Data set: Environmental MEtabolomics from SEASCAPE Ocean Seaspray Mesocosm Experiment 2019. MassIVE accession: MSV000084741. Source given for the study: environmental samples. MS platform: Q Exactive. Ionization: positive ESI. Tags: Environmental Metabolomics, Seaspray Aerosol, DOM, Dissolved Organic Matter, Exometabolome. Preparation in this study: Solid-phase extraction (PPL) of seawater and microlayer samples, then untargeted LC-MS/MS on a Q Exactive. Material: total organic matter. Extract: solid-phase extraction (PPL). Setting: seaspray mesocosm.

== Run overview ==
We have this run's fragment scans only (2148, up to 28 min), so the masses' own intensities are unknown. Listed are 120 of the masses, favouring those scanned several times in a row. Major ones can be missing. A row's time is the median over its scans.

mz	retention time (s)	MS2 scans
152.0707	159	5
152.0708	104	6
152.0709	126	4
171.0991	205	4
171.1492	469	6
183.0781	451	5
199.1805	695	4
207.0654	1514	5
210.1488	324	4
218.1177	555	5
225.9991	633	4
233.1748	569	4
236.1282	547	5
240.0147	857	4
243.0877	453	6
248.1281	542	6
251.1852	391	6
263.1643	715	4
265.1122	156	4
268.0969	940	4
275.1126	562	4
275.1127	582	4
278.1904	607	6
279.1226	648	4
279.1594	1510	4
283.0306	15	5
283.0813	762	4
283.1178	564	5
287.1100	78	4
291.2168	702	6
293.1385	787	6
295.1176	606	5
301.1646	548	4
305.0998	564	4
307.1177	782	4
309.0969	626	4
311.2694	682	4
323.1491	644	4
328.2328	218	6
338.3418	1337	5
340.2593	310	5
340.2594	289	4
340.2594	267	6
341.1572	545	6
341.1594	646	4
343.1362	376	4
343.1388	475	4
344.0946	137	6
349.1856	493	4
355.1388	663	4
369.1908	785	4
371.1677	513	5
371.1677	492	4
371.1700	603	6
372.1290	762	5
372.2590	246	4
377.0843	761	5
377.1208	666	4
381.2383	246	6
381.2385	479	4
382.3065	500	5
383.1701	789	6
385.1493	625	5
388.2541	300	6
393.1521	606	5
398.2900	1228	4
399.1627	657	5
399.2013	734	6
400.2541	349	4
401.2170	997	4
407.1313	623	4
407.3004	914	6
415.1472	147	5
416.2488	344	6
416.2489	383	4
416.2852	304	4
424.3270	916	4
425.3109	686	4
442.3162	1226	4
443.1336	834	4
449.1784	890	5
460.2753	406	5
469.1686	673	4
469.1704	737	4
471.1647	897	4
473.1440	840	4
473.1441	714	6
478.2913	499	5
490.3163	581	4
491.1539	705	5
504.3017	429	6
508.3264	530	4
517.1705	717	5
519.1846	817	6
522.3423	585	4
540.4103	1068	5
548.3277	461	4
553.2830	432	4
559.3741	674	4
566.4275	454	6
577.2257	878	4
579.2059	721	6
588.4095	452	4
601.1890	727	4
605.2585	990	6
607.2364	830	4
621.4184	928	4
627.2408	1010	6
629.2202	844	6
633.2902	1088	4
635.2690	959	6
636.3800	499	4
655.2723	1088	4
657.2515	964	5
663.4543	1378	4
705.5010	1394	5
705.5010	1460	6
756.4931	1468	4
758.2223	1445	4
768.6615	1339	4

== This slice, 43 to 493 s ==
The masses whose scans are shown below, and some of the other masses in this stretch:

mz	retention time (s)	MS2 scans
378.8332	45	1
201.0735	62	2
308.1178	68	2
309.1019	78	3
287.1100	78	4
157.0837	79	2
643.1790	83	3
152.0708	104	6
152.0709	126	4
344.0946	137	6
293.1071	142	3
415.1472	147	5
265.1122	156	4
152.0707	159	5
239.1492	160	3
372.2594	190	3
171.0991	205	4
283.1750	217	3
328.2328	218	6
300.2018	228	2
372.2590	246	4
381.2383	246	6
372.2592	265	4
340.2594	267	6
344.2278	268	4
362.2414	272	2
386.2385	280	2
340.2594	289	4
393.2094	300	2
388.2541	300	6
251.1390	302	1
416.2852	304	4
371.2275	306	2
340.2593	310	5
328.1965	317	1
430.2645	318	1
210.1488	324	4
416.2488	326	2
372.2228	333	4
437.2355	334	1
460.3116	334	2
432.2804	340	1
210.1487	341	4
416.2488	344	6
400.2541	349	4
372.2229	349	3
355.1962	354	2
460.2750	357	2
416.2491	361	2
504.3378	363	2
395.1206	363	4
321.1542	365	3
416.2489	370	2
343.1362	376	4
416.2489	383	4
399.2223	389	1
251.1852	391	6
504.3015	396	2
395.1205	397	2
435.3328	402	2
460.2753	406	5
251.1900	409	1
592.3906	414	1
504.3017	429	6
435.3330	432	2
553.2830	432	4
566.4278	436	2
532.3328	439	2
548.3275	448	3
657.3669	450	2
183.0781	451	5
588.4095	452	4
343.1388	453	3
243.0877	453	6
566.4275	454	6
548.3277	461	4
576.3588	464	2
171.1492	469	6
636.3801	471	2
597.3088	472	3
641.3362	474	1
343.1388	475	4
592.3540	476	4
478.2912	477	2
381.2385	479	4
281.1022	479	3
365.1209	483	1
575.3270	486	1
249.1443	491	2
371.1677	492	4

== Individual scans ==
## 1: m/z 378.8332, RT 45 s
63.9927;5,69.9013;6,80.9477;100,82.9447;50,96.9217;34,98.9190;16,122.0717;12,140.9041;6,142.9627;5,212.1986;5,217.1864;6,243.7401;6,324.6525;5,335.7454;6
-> Likely inorganic or metal-containing ion. Estimated probability 0.65.

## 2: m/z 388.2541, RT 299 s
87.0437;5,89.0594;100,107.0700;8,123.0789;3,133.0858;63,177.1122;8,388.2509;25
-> Best structure, with high confidence: Octaethylene glycol, OCCOCCOCCOCCOCCOCCOCCOCCO (C16H34O9, [M+NH4]+). Estimated probability 0.91. Class: Organooxygen compounds.
Peak assignments:
87.0437 C4H7O2+
89.0594 C4H9O2+ (*CCOCCO)
107.0700 C4H11O3+ (*OCCOCCO)
133.0858 C6H13O3+ (*CCOCCOCCO)
177.1122 C8H17O4+ (*CCOCCOCCOCCO)
388.2509 C16H38NO9+ (precursor)
Structure candidates for C16H34O9 [M+NH4]+, most likely first:
Octaethylene glycol, OCCOCCOCCOCCOCCOCCOCCOCCO 91%
not listed 9%

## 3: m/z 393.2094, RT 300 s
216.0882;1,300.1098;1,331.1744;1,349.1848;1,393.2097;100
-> Elutes with scan 2, and together they fit one molecule, C16H34O9, as [M+NH4]+ there and [M+Na]+ here. So this ion is probably C16H34NaO9+.

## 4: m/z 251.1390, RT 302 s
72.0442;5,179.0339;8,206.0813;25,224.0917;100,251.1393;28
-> Likely calcium adduct ion: CaC7H23N4O3+. Estimated probability 0.57.

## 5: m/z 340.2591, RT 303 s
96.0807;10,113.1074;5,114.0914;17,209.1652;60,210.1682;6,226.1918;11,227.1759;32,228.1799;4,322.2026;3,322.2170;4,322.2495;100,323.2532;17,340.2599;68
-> [M+H]+ of C18H33N3O3, probably O=C1CCCCCNC(=O)CCCCCNC(=O)CCCCCN1. Estimated probability 0.75. Class: Lactams.
Peak assignments:
96.0807 C6H10N+
113.1074 C6H13N2+
114.0914 C6H12NO+
209.1652 C12H21N2O+ (loss of C6H13NO2)
226.1918 C12H24N3O+ (loss of C6H10O2)
227.1759 C12H23N2O2+ (loss of C6H11NO)
322.2495 C18H32N3O2+ (loss of H2O)
340.2599 C18H34N3O3+ (precursor)
Structure candidates for C18H33N3O3 [M+H]+, most likely first:
O=C1CCCCCNC(=O)CCCCCNC(=O)CCCCCN1 75%
not listed 25%

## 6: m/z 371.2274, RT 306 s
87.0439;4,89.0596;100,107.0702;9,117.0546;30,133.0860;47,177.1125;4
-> [M+H]+ of C16H34O9, probably Octaethylene glycol, OCCOCCOCCOCCOCCOCCOCCOCCO. Estimated probability 0.76. Class: Organooxygen compounds.
Peak assignments:
89.0596 C4H9O2+ (*CCOCCO)
107.0702 C4H11O3+ (*OCCOCCO)
117.0546 C5H9O3+
133.0860 C6H13O3+ (*CCOCCOCCO)
Structure candidates for C16H34O9 [M+H]+, most likely first:
Octaethylene glycol, OCCOCCOCCOCCOCCOCCOCCOCCO 76%
not listed 24%

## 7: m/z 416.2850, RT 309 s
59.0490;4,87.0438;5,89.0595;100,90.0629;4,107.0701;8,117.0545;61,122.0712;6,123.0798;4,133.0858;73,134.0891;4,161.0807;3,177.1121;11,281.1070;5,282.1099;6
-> C18H42NO9+; most likely C18H38O9 as [M+NH4]+. No structure assigned. Estimated probability 0.82.
Peak assignments:
87.0438 C4H7O2+
89.0595 C4H9O2+
107.0701 C4H11O3+
117.0545 C5H9O3+
133.0858 C6H13O3+
177.1121 C8H17O4+
Structure candidates for C18H38O9 [M+NH4]+, most likely first:
OCCOCCOCCOCCCCOCCOCCOCCOCCO 7%
OCCOCCOCCOCCCOCCCOCCOCCOCCO 3%
not listed 90%

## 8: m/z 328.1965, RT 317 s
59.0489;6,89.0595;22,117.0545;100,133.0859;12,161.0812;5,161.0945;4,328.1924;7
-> Tentative composition C13H30NO8+. This ion alone may not settle the call. Estimated probability 0.66.
Peak assignments:
59.0489 C3H7O+
89.0595 C4H9O2+
117.0545 C5H9O3+
133.0859 C6H13O3+ (loss of C7H17NO5)
161.0812 C7H13O4+

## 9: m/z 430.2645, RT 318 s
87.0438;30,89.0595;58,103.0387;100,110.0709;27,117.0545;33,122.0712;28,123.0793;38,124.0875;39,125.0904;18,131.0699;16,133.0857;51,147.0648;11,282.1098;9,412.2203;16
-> Tentatively CCOC(=O)COCCOCCOCCOCCOCCOCCOCCO (C18H36O10, [M+NH4]+). Estimated probability 0.62.
Peak assignments:
87.0438 C4H7O2+
89.0595 C4H9O2+
103.0387 C4H7O3+
117.0545 C5H9O3+
131.0699 C6H11O3+
133.0857 C6H13O3+
147.0648 C6H11O4+
Structure candidates for C18H36O10 [M+NH4]+, most likely first:
CCOC(=O)COCCOCCOCCOCCOCCOCCOCCO 62%
COC(=O)CCOCCOCCOCCOCCOCCOCCOCCO 5%
not listed 33%

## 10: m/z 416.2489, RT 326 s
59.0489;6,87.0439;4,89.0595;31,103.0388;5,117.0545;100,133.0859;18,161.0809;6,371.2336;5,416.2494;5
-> [M+NH4]+ of C17H34O10, probably COC(=O)COCCOCCOCCOCCOCCOCCOCCO. Estimated probability 0.70. Class: Carboxylic acids and derivatives.
Peak assignments:
59.0489 C3H7O+
89.0595 C4H9O2+ (*CCOCCO)
103.0388 C4H7O3+
117.0545 C5H9O3+
133.0859 C6H13O3+ (*CCOCCOCCO)
161.0809 C7H13O4+
416.2494 C17H38NO10+ (precursor)
Structure candidates for C17H34O10 [M+NH4]+, most likely first:
COC(=O)COCCOCCOCCOCCOCCOCCOCCO 70%
O=C(O)CCOCCOCCOCCOCCOCCOCCOCCO 4%
not listed 26%

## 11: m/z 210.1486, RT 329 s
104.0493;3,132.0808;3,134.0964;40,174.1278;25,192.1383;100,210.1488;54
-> [M+H]+ of C12H19NO2, probably 1-[N-(2-hydroxypropyl)anilino]propan-2-ol, CC(O)CN(CC(C)O)c1ccccc1. Estimated probability 0.71. Class: Organonitrogen compounds.
Peak assignments:
134.0964 C9H12N+ (loss of C3H8O2)
174.1278 C12H16N+ (loss of 2 H2O)
192.1383 C12H18NO+ (loss of H2O)
210.1488 C12H20NO2+ (precursor)
Structure candidates for C12H19NO2 [M+H]+, most likely first:
1-[N-(2-hydroxypropyl)anilino]propan-2-ol, CC(O)CN(CC(C)O)c1ccccc1 71%
1-[2-(2-hydroxypropylamino)phenyl]propan-2-ol, CC(O)CNc1ccccc1CC(C)O 4%
not listed 25%

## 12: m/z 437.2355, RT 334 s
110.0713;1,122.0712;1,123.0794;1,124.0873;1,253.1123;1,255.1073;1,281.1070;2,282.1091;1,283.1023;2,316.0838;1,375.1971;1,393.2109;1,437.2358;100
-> Tentative composition C18H38NaO10+. This scan alone may not settle the call.

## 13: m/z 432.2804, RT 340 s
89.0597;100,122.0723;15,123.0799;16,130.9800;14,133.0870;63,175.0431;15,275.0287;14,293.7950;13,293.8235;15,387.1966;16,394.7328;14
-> Tentative composition C18H42NO10+.

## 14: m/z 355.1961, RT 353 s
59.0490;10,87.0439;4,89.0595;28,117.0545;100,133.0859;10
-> Tentatively COC(=O)COCCOCCOCCOCCOCCOCCO (C15H30O9, [M+H]+). Estimated probability 0.62. Class: Carboxylic acids and derivatives.
Peak assignments:
59.0490 C3H7O+
89.0595 C4H9O2+
117.0545 C5H9O3+
133.0859 C6H13O3+
Structure candidates for C15H30O9 [M+H]+, most likely first:
COC(=O)COCCOCCOCCOCCOCCOCCO 62%
not listed 38%

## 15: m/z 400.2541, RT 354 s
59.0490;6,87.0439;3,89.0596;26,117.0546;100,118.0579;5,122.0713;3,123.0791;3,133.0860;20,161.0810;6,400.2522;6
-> C17H38NO9+; most likely C17H34O9 as [M+NH4]+. No structure assigned. Estimated probability 0.86. Class: Carboxylic acids and derivatives.
Peak assignments:
59.0490 C3H7O+
89.0596 C4H9O2+
117.0546 C5H9O3+
133.0860 C6H13O3+
161.0810 C7H13O4+
400.2522 C17H38NO9+ (precursor)
Structure candidates for C17H34O9 [M+NH4]+, most likely first:
CCOCCOCCOCCOCCOCCOCCOCC(=O)OC 50%
CCOC(=O)CCOCCOCCOCCOCCOCCOCCO 14%
not listed 36%

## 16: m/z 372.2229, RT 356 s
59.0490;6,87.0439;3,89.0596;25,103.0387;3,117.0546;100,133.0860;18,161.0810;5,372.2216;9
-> Elutes with scan 14, and the two masses fit one molecule, C15H30O9, as [M+H]+ there and [M+NH4]+ here. [M+NH4]+ of C15H30O9, probably COC(=O)COCCOCCOCCOCCOCCOCCO. Estimated probability 0.73. Class: Carboxylic acids and derivatives.
Peak assignments:
59.0490 C3H7O+
89.0596 C4H9O2+ (*CCOCCO)
117.0546 C5H9O3+
133.0860 C6H13O3+ (*CCOCCOCCO)
161.0810 C7H13O4+
372.2216 C15H34NO9+ (precursor)
Structure candidates for C15H30O9 [M+NH4]+, most likely first:
COC(=O)COCCOCCOCCOCCOCCOCCO 73%
O=C(O)CCOCCOCCOCCOCCOCCOCCO 5%
not listed 22%

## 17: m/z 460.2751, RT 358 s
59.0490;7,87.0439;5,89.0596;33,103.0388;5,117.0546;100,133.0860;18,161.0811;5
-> [M+NH4]+ of C19H38O11, probably COC(=O)COCCOCCOCCOCCOCCOCCOCCOCCO. Estimated probability 0.73. Class: Carboxylic acids and derivatives.
Peak assignments:
59.0490 C3H7O+
87.0439 C4H7O2+
89.0596 C4H9O2+ (*CCOCCO)
103.0388 C4H7O3+
117.0546 C5H9O3+
133.0860 C6H13O3+ (*CCOCCOCCO)
161.0811 C7H13O4+
Structure candidates for C19H38O11 [M+NH4]+, most likely first:
COC(=O)COCCOCCOCCOCCOCCOCCOCCOCCO 73%
O=C(O)CCOCCOCCOCCOCCOCCOCCOCCOCCO 5%
not listed 22%

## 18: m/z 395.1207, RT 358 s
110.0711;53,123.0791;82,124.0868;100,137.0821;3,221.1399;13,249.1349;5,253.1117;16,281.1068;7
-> Formula candidates: C17H23N4O3S2+ 0.62. If right, neutral C17H22N4O3S2, [M+H]+. Under C17H23N4O3S2+: fragment formulas: 281.1068 C12H17N4O2S+, 253.1117 C11H17N4OS+, 249.1349 C12H17N4O2+, 124.0868 C6H10N3+, 110.0711 C5H8N3+. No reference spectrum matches.

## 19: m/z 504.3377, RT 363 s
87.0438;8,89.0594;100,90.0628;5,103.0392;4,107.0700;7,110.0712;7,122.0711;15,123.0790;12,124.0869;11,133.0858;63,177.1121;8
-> C22H50NO11+; most likely C22H46O11 as [M+NH4]+. No structure assigned. Estimated probability 0.86. Class: Organooxygen compounds.
Peak assignments:
87.0438 C4H7O2+
89.0594 C4H9O2+
107.0700 C4H11O3+
133.0858 C6H13O3+
177.1121 C8H17O4+
Structure candidates for C22H46O11 [M+NH4]+, most likely first:
CCOCCOCCOCCOCCOCCOCCOCCOCCOCCOCCO 10%
OCCOCCOCCOCCOCCCCOCCOCCOCCOCCOCCO 7%
not listed 83%

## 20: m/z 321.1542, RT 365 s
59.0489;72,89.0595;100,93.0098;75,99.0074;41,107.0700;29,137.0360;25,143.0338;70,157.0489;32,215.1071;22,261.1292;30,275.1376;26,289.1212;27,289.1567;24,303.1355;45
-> Fragments with one fitting formula: 143.0338 C6H7O4+, 107.0700 C4H11O3+, 99.0074 C4H3O3+, 89.0595 C4H9O2+, 59.0489 C3H7O+. Commonly read as 89.0595 (polyethylene glycol unit), though other structures fit. Formula: undetermined. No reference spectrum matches.

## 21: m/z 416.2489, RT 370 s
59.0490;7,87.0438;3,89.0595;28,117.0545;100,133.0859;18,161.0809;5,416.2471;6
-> [M+NH4]+ of C17H34O10, probably COC(=O)COCCOCCOCCOCCOCCOCCOCCO. Estimated probability 0.70. Class: Carboxylic acids and derivatives.
Peak assignments:
59.0490 C3H7O+
89.0595 C4H9O2+ (*CCOCCO)
117.0545 C5H9O3+
133.0859 C6H13O3+ (*CCOCCOCCO)
161.0809 C7H13O4+
416.2471 C17H38NO10+ (precursor)
Structure candidates for C17H34O10 [M+NH4]+, most likely first:
COC(=O)COCCOCCOCCOCCOCCOCCOCCO 70%
O=C(O)CCOCCOCCOCCOCCOCCOCCOCCO 4%
not listed 26%

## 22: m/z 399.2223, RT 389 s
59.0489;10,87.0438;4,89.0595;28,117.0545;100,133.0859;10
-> Tentatively COC(=O)COCCOCCOCCOCCOCCOCCOCCO (C17H34O10, [M+H]+). Estimated probability 0.60. Class: Carboxylic acids and derivatives.
Peak assignments:
59.0489 C3H7O+
87.0438 C4H7O2+
89.0595 C4H9O2+
117.0545 C5H9O3+
133.0859 C6H13O3+
Structure candidates for C17H34O10 [M+H]+, most likely first:
COC(=O)COCCOCCOCCOCCOCCOCCOCCO 60%
O=C(O)CCOCCOCCOCCOCCOCCOCCOCCO 5%
not listed 35%

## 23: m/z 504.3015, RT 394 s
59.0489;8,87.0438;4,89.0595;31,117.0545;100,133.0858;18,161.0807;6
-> [M+NH4]+ of C21H42O12, probably COC(=O)COCCOCCOCCOCCOCCOCCOCCOCCOCCO. Estimated probability 0.79. Class: Carboxylic acids and derivatives.
Peak assignments:
59.0489 C3H7O+
87.0438 C4H7O2+
89.0595 C4H9O2+ (*CCOCCO)
117.0545 C5H9O3+
133.0858 C6H13O3+ (*CCOCCOCCO)
161.0807 C7H13O4+
Structure candidates for C21H42O12 [M+NH4]+, most likely first:
COC(=O)COCCOCCOCCOCCOCCOCCOCCOCCOCCO 79%
not listed 21%

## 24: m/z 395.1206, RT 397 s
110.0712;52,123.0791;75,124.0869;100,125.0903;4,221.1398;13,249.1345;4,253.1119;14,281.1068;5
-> Fragments with one fitting formula: 124.0869 C6H10N3+, 110.0712 C5H8N3+. Commonly read as 110.0712 (histidine immonium), though other structures fit. Formula candidates: C17H23N4O3S2+ 0.47. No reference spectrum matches.

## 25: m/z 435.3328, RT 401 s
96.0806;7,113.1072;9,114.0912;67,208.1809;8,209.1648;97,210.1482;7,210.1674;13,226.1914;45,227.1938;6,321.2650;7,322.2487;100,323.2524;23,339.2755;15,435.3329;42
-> Tentative composition C24H43N4O3+. Estimated probability 0.57.
Peak assignments:
96.0806 C6H10N+
113.1072 C6H13N2+
114.0912 C6H12NO+
208.1809 C12H22N3+
209.1648 C12H21N2O+
210.1482 C12H20NO2+
226.1914 C12H24N3O+
321.2650 C18H33N4O+ (loss of C6H10O2)
322.2487 C18H32N3O2+ (loss of C6H11NO)
339.2755 C18H35N4O2+ (loss of C6H8O)
435.3329 C24H43N4O3+ (precursor)

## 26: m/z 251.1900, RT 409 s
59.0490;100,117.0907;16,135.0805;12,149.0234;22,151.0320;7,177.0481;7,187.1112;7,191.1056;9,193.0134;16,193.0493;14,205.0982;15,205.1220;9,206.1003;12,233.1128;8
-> Fragments with one fitting formula: 59.0490 C3H7O+. Formula: undetermined. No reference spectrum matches.

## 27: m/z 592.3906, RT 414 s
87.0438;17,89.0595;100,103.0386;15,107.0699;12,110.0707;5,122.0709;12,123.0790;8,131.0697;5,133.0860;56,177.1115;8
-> C26H58NO13+; most likely C26H54O13 as [M+NH4]+. No structure assigned. Estimated probability 0.80. Class: Organooxygen compounds.
Peak assignments:
87.0438 C4H7O2+
89.0595 C4H9O2+
103.0386 C4H7O3+
107.0699 C4H11O3+
131.0697 C6H11O3+
133.0860 C6H13O3+
177.1115 C8H17O4+
Structure candidates for C26H54O13 [M+NH4]+, most likely first:
CCOCCOCCOCCOCCOCCOCCOCCOCCOCCOCCOCCOCCO 16%
OCCOCCOCCOCCOCCOCCCCOCCOCCOCCOCCOCCOCCO 9%
not listed 75%

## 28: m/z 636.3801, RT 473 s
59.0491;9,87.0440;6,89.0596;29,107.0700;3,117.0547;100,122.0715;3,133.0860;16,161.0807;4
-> [M+NH4]+ of C27H54O15, probably COC(=O)COCCOCCOCCOCCOCCOCCOCCOCCOCCOCCOCCOCCO. Estimated probability 0.74. Class: Carboxylic acids and derivatives.
Peak assignments:
59.0491 C3H7O+
87.0440 C4H7O2+
89.0596 C4H9O2+ (*CCOCCO)
117.0547 C5H9O3+
133.0860 C6H13O3+ (*CCOCCOCCO)
Structure candidates for C27H54O15 [M+NH4]+, most likely first:
COC(=O)COCCOCCOCCOCCOCCOCCOCCOCCOCCOCCOCCOCCO 74%
O=C(O)CCOCCOCCOCCOCCOCCOCCOCCOCCOCCOCCOCCOCCO 6%
not listed 20%

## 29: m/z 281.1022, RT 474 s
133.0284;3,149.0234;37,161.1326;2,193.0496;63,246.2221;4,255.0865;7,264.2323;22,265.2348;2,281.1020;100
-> Tentative composition C14H17O6+. Estimated probability 0.55.
Peak assignments:
133.0284 C8H5O2+ (loss of C6H12O4)
149.0234 C8H5O3+ (loss of C6H12O3)
193.0496 C10H9O4+ (loss of C4H8O2)
255.0865 C12H15O6+ (loss of C2H2)
281.1020 C14H17O6+ (precursor)
Structure candidates for C14H16O6 [M+H]+, most likely first:
O=C1OCCOCCOCCOC(=O)c2cccc1c2 13%
not listed 87%

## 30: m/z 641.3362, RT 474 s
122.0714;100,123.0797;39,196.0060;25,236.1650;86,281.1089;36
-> Appears at about the same time as scan 28, and the two masses fit one molecule, C27H54O15, as [M+NH4]+ there and [M+Na]+ here. That would make the ion C27H54NaO15+.

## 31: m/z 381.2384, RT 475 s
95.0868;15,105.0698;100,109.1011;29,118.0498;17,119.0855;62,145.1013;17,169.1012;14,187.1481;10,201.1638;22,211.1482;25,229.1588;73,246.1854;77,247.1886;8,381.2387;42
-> Formula candidates: C20H33N2O5+ 0.89. Under C20H33N2O5+: assigned product ions: 246.1854 C16H24NO+, 229.1588 C16H21O+, 201.1638 C15H21+, 187.1481 C14H19+, 169.1012 C13H13+, 145.1013 C11H13+, 119.0855 C9H11+, 118.0498 C4H8NO3+, 109.1011 C8H13+, 105.0698 C8H9+. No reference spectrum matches.

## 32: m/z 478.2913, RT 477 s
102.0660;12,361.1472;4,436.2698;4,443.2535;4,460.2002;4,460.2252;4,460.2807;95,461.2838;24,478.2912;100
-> C25H40N3O6+; most likely C25H39N3O6 as [M+H]+. No structure assigned. Estimated probability 0.87.
Peak assignments:
102.0660 C3H8N3O+
436.2698 C24H38NO6+ (loss of CH2N2)
460.2807 C25H38N3O5+ (loss of H2O)
478.2912 C25H40N3O6+ (precursor)

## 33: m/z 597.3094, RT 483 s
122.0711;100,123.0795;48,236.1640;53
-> C25H50NaO14+; most likely C25H50O14 as [M+Na]+. No structure assigned. Estimated probability 0.87. Class: Carboxylic acids and derivatives. This ion alone may not settle the call.
Peak assignments:
123.0795 C8H11O+

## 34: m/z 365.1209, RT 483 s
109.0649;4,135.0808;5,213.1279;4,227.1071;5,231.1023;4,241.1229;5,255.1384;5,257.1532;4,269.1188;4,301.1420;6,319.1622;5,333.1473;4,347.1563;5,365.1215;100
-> Tentative composition C16H22NaO8+. Estimated probability 0.58.
Peak assignments:
109.0649 C7H9O+
135.0808 C9H11O+
213.1279 C15H17O+
227.1071 C15H15O2+
231.1023 C14H15O3+
365.1215 C16H22NaO8+ (precursor)

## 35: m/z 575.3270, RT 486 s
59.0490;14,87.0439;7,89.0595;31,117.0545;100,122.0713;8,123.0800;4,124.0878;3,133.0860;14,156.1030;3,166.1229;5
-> Tentatively COC(=O)COCCOCCOCCOCCOCCOCCOCCOCCOCCOCCOCCO (C25H50O14, [M+H]+). Estimated probability 0.67. Class: Carboxylic acids and derivatives.
Peak assignments:
59.0490 C3H7O+
87.0439 C4H7O2+
89.0595 C4H9O2+
117.0545 C5H9O3+
133.0860 C6H13O3+
Structure candidates for C25H50O14 [M+H]+, most likely first:
COC(=O)COCCOCCOCCOCCOCCOCCOCCOCCOCCOCCOCCO 67%
not listed 33%

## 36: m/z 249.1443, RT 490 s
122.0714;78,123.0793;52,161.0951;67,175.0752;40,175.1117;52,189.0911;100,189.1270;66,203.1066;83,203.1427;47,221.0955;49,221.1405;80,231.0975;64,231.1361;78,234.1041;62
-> Tentative composition C10H21N2O5+. This scan alone may not settle the call.

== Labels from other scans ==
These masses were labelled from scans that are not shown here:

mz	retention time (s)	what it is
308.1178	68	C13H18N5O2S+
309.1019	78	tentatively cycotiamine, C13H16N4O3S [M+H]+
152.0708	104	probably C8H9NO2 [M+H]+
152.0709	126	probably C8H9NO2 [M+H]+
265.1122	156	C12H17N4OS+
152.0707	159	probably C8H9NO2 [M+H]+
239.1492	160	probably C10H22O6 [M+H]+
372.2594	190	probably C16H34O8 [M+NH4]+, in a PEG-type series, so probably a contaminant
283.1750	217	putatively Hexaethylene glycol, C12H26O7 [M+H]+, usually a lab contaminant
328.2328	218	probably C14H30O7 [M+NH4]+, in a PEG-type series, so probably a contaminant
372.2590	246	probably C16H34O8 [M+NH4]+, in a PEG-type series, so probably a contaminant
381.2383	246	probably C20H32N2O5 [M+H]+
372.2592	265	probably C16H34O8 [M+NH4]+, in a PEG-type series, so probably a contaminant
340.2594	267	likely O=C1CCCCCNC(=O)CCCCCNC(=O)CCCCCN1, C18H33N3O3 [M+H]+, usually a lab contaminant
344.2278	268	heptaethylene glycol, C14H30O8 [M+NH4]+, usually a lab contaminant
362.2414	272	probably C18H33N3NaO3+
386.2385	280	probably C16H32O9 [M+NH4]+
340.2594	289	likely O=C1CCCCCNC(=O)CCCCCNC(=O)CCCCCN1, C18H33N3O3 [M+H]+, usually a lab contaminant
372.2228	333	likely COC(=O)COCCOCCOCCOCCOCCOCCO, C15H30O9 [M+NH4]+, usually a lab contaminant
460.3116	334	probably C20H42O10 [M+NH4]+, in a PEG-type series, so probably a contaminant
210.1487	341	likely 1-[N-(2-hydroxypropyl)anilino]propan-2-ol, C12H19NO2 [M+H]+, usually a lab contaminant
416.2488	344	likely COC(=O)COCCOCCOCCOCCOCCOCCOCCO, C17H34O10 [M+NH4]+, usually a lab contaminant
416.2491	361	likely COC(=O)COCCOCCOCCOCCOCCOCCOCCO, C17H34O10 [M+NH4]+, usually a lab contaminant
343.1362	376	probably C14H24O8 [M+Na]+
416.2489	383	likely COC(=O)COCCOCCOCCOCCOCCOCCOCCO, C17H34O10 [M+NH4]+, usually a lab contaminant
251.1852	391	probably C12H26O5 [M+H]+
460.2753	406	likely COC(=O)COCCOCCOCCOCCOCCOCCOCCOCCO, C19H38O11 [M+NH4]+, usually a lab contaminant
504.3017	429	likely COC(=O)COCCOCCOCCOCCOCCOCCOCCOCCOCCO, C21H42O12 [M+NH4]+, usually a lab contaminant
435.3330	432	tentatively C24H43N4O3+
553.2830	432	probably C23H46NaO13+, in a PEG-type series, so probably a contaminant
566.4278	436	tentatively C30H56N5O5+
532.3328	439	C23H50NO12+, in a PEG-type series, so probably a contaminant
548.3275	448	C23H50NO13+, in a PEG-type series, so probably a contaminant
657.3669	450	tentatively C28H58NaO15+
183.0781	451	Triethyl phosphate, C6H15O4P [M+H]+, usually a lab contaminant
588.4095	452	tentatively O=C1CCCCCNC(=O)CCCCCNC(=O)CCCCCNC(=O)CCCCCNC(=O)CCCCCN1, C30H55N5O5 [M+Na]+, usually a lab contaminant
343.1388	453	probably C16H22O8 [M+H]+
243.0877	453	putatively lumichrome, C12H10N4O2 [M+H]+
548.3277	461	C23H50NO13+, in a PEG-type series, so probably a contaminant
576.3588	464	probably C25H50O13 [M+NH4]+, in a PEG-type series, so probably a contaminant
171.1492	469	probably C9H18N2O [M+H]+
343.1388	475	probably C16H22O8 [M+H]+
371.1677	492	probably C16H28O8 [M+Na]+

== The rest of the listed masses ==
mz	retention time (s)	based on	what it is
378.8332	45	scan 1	probably an inorganic or metal-containing ion
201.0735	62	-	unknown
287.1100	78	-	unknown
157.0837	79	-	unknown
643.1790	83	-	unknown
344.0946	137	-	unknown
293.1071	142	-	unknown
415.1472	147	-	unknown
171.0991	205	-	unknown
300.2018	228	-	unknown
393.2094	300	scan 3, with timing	probably [M+Na]+ of the molecule that gives 388.2541 (Octaethylene glycol), usually a lab contaminant
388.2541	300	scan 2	Octaethylene glycol, C16H34O9 [M+NH4]+, usually a lab contaminant
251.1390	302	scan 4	probably a calcium adduct ion
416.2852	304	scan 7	probably C18H38O9 [M+NH4]+, in a PEG-type series, so probably a contaminant
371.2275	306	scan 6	likely Octaethylene glycol, C16H34O9 [M+H]+, usually a lab contaminant
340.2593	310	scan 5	likely O=C1CCCCCNC(=O)CCCCCNC(=O)CCCCCN1, C18H33N3O3 [M+H]+, usually a lab contaminant
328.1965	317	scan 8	tentatively C13H30NO8+, in a PEG-type series, so probably a contaminant
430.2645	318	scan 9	tentatively CCOC(=O)COCCOCCOCCOCCOCCOCCOCCO, C18H36O10 [M+NH4]+, usually a lab contaminant
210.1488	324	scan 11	likely 1-[N-(2-hydroxypropyl)anilino]propan-2-ol, C12H19NO2 [M+H]+, usually a lab contaminant
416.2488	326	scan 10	likely COC(=O)COCCOCCOCCOCCOCCOCCOCCO, C17H34O10 [M+NH4]+, usually a lab contaminant
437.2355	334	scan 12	tentatively C18H38NaO10+
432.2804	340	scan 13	tentatively C18H42NO10+
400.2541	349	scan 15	probably C17H34O9 [M+NH4]+, in a PEG-type series, so probably a contaminant
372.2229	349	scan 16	likely COC(=O)COCCOCCOCCOCCOCCOCCO, C15H30O9 [M+NH4]+, usually a lab contaminant
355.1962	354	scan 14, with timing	probably [M+H]+ of the molecule that gives 372.2229 (likely COC(=O)COCCOCCOCCOCCOCCOCCO), usually a lab contaminant
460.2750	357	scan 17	likely COC(=O)COCCOCCOCCOCCOCCOCCOCCOCCO, C19H38O11 [M+NH4]+, usually a lab contaminant
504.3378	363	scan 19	probably C22H46O11 [M+NH4]+, in a PEG-type series, so probably a contaminant
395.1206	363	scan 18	unknown
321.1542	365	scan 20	unknown
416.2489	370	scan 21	likely COC(=O)COCCOCCOCCOCCOCCOCCOCCO, C17H34O10 [M+NH4]+, usually a lab contaminant
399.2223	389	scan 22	tentatively COC(=O)COCCOCCOCCOCCOCCOCCOCCO, C17H34O10 [M+H]+, usually a lab contaminant
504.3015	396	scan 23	likely COC(=O)COCCOCCOCCOCCOCCOCCOCCOCCOCCO, C21H42O12 [M+NH4]+, usually a lab contaminant
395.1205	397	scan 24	unknown
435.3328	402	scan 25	tentatively C24H43N4O3+
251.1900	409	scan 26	unknown
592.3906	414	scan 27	probably C26H54O13 [M+NH4]+
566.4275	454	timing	probably [M+H]+ of the molecule that gives 588.4095 (C30H55N5O5), usually a lab contaminant
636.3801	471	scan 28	likely COC(=O)COCCOCCOCCOCCOCCOCCOCCOCCOCCOCCOCCOCCO, C27H54O15 [M+NH4]+, usually a lab contaminant
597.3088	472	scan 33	probably C25H50O14 [M+Na]+, in a PEG-type series, so probably a contaminant
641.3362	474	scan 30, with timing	probably [M+Na]+ of the molecule that gives 636.3801 (C27H54O15), usually a lab contaminant
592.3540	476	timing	probably [M+NH4]+ of the molecule that gives 597.3088 (C25H50O14), in a PEG-type series, so probably a contaminant
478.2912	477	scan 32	probably C25H39N3O6 [M+H]+
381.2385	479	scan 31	unknown
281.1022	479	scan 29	tentatively C14H17O6+
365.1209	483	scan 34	tentatively C16H22NaO8+
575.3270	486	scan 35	tentatively COC(=O)COCCOCCOCCOCCOCCOCCOCCOCCOCCOCCOCCO, C25H50O14 [M+H]+, usually a lab contaminant
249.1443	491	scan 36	tentatively C10H21N2O5+

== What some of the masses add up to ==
- At 300 s, 2 masses probably come from one molecule, Octaethylene glycol (C16H34O9), usually a lab contaminant: 388.2541 [M+NH4]+ and 393.2094 [M+Na]+.
- At 349 s, 2 masses probably come from one molecule, likely COC(=O)COCCOCCOCCOCCOCCOCCO (C15H30O9), usually a lab contaminant: 372.2229 [M+NH4]+ and 355.1962 [M+H]+.
- At 452 s, 2 masses probably come from one molecule, tentatively O=C1CCCCCNC(=O)CCCCCNC(=O)CCCCCNC(=O)CCCCCNC(=O)CCCCCN1 (C30H55N5O5), usually a lab contaminant: 588.4095 [M+Na]+ and 566.4275 [M+H]+.
- At 471 s, 2 masses probably come from one molecule, likely COC(=O)COCCOCCOCCOCCOCCOCCOCCOCCOCCOCCOCCOCCO (C27H54O15), usually a lab contaminant: 636.3801 [M+NH4]+ and 641.3362 [M+Na]+.
- At 472 s, 2 masses probably come from one molecule, C25H50O14, in a PEG-type series, so probably a contaminant: 597.3088 [M+Na]+ and 592.3540 [M+NH4]+.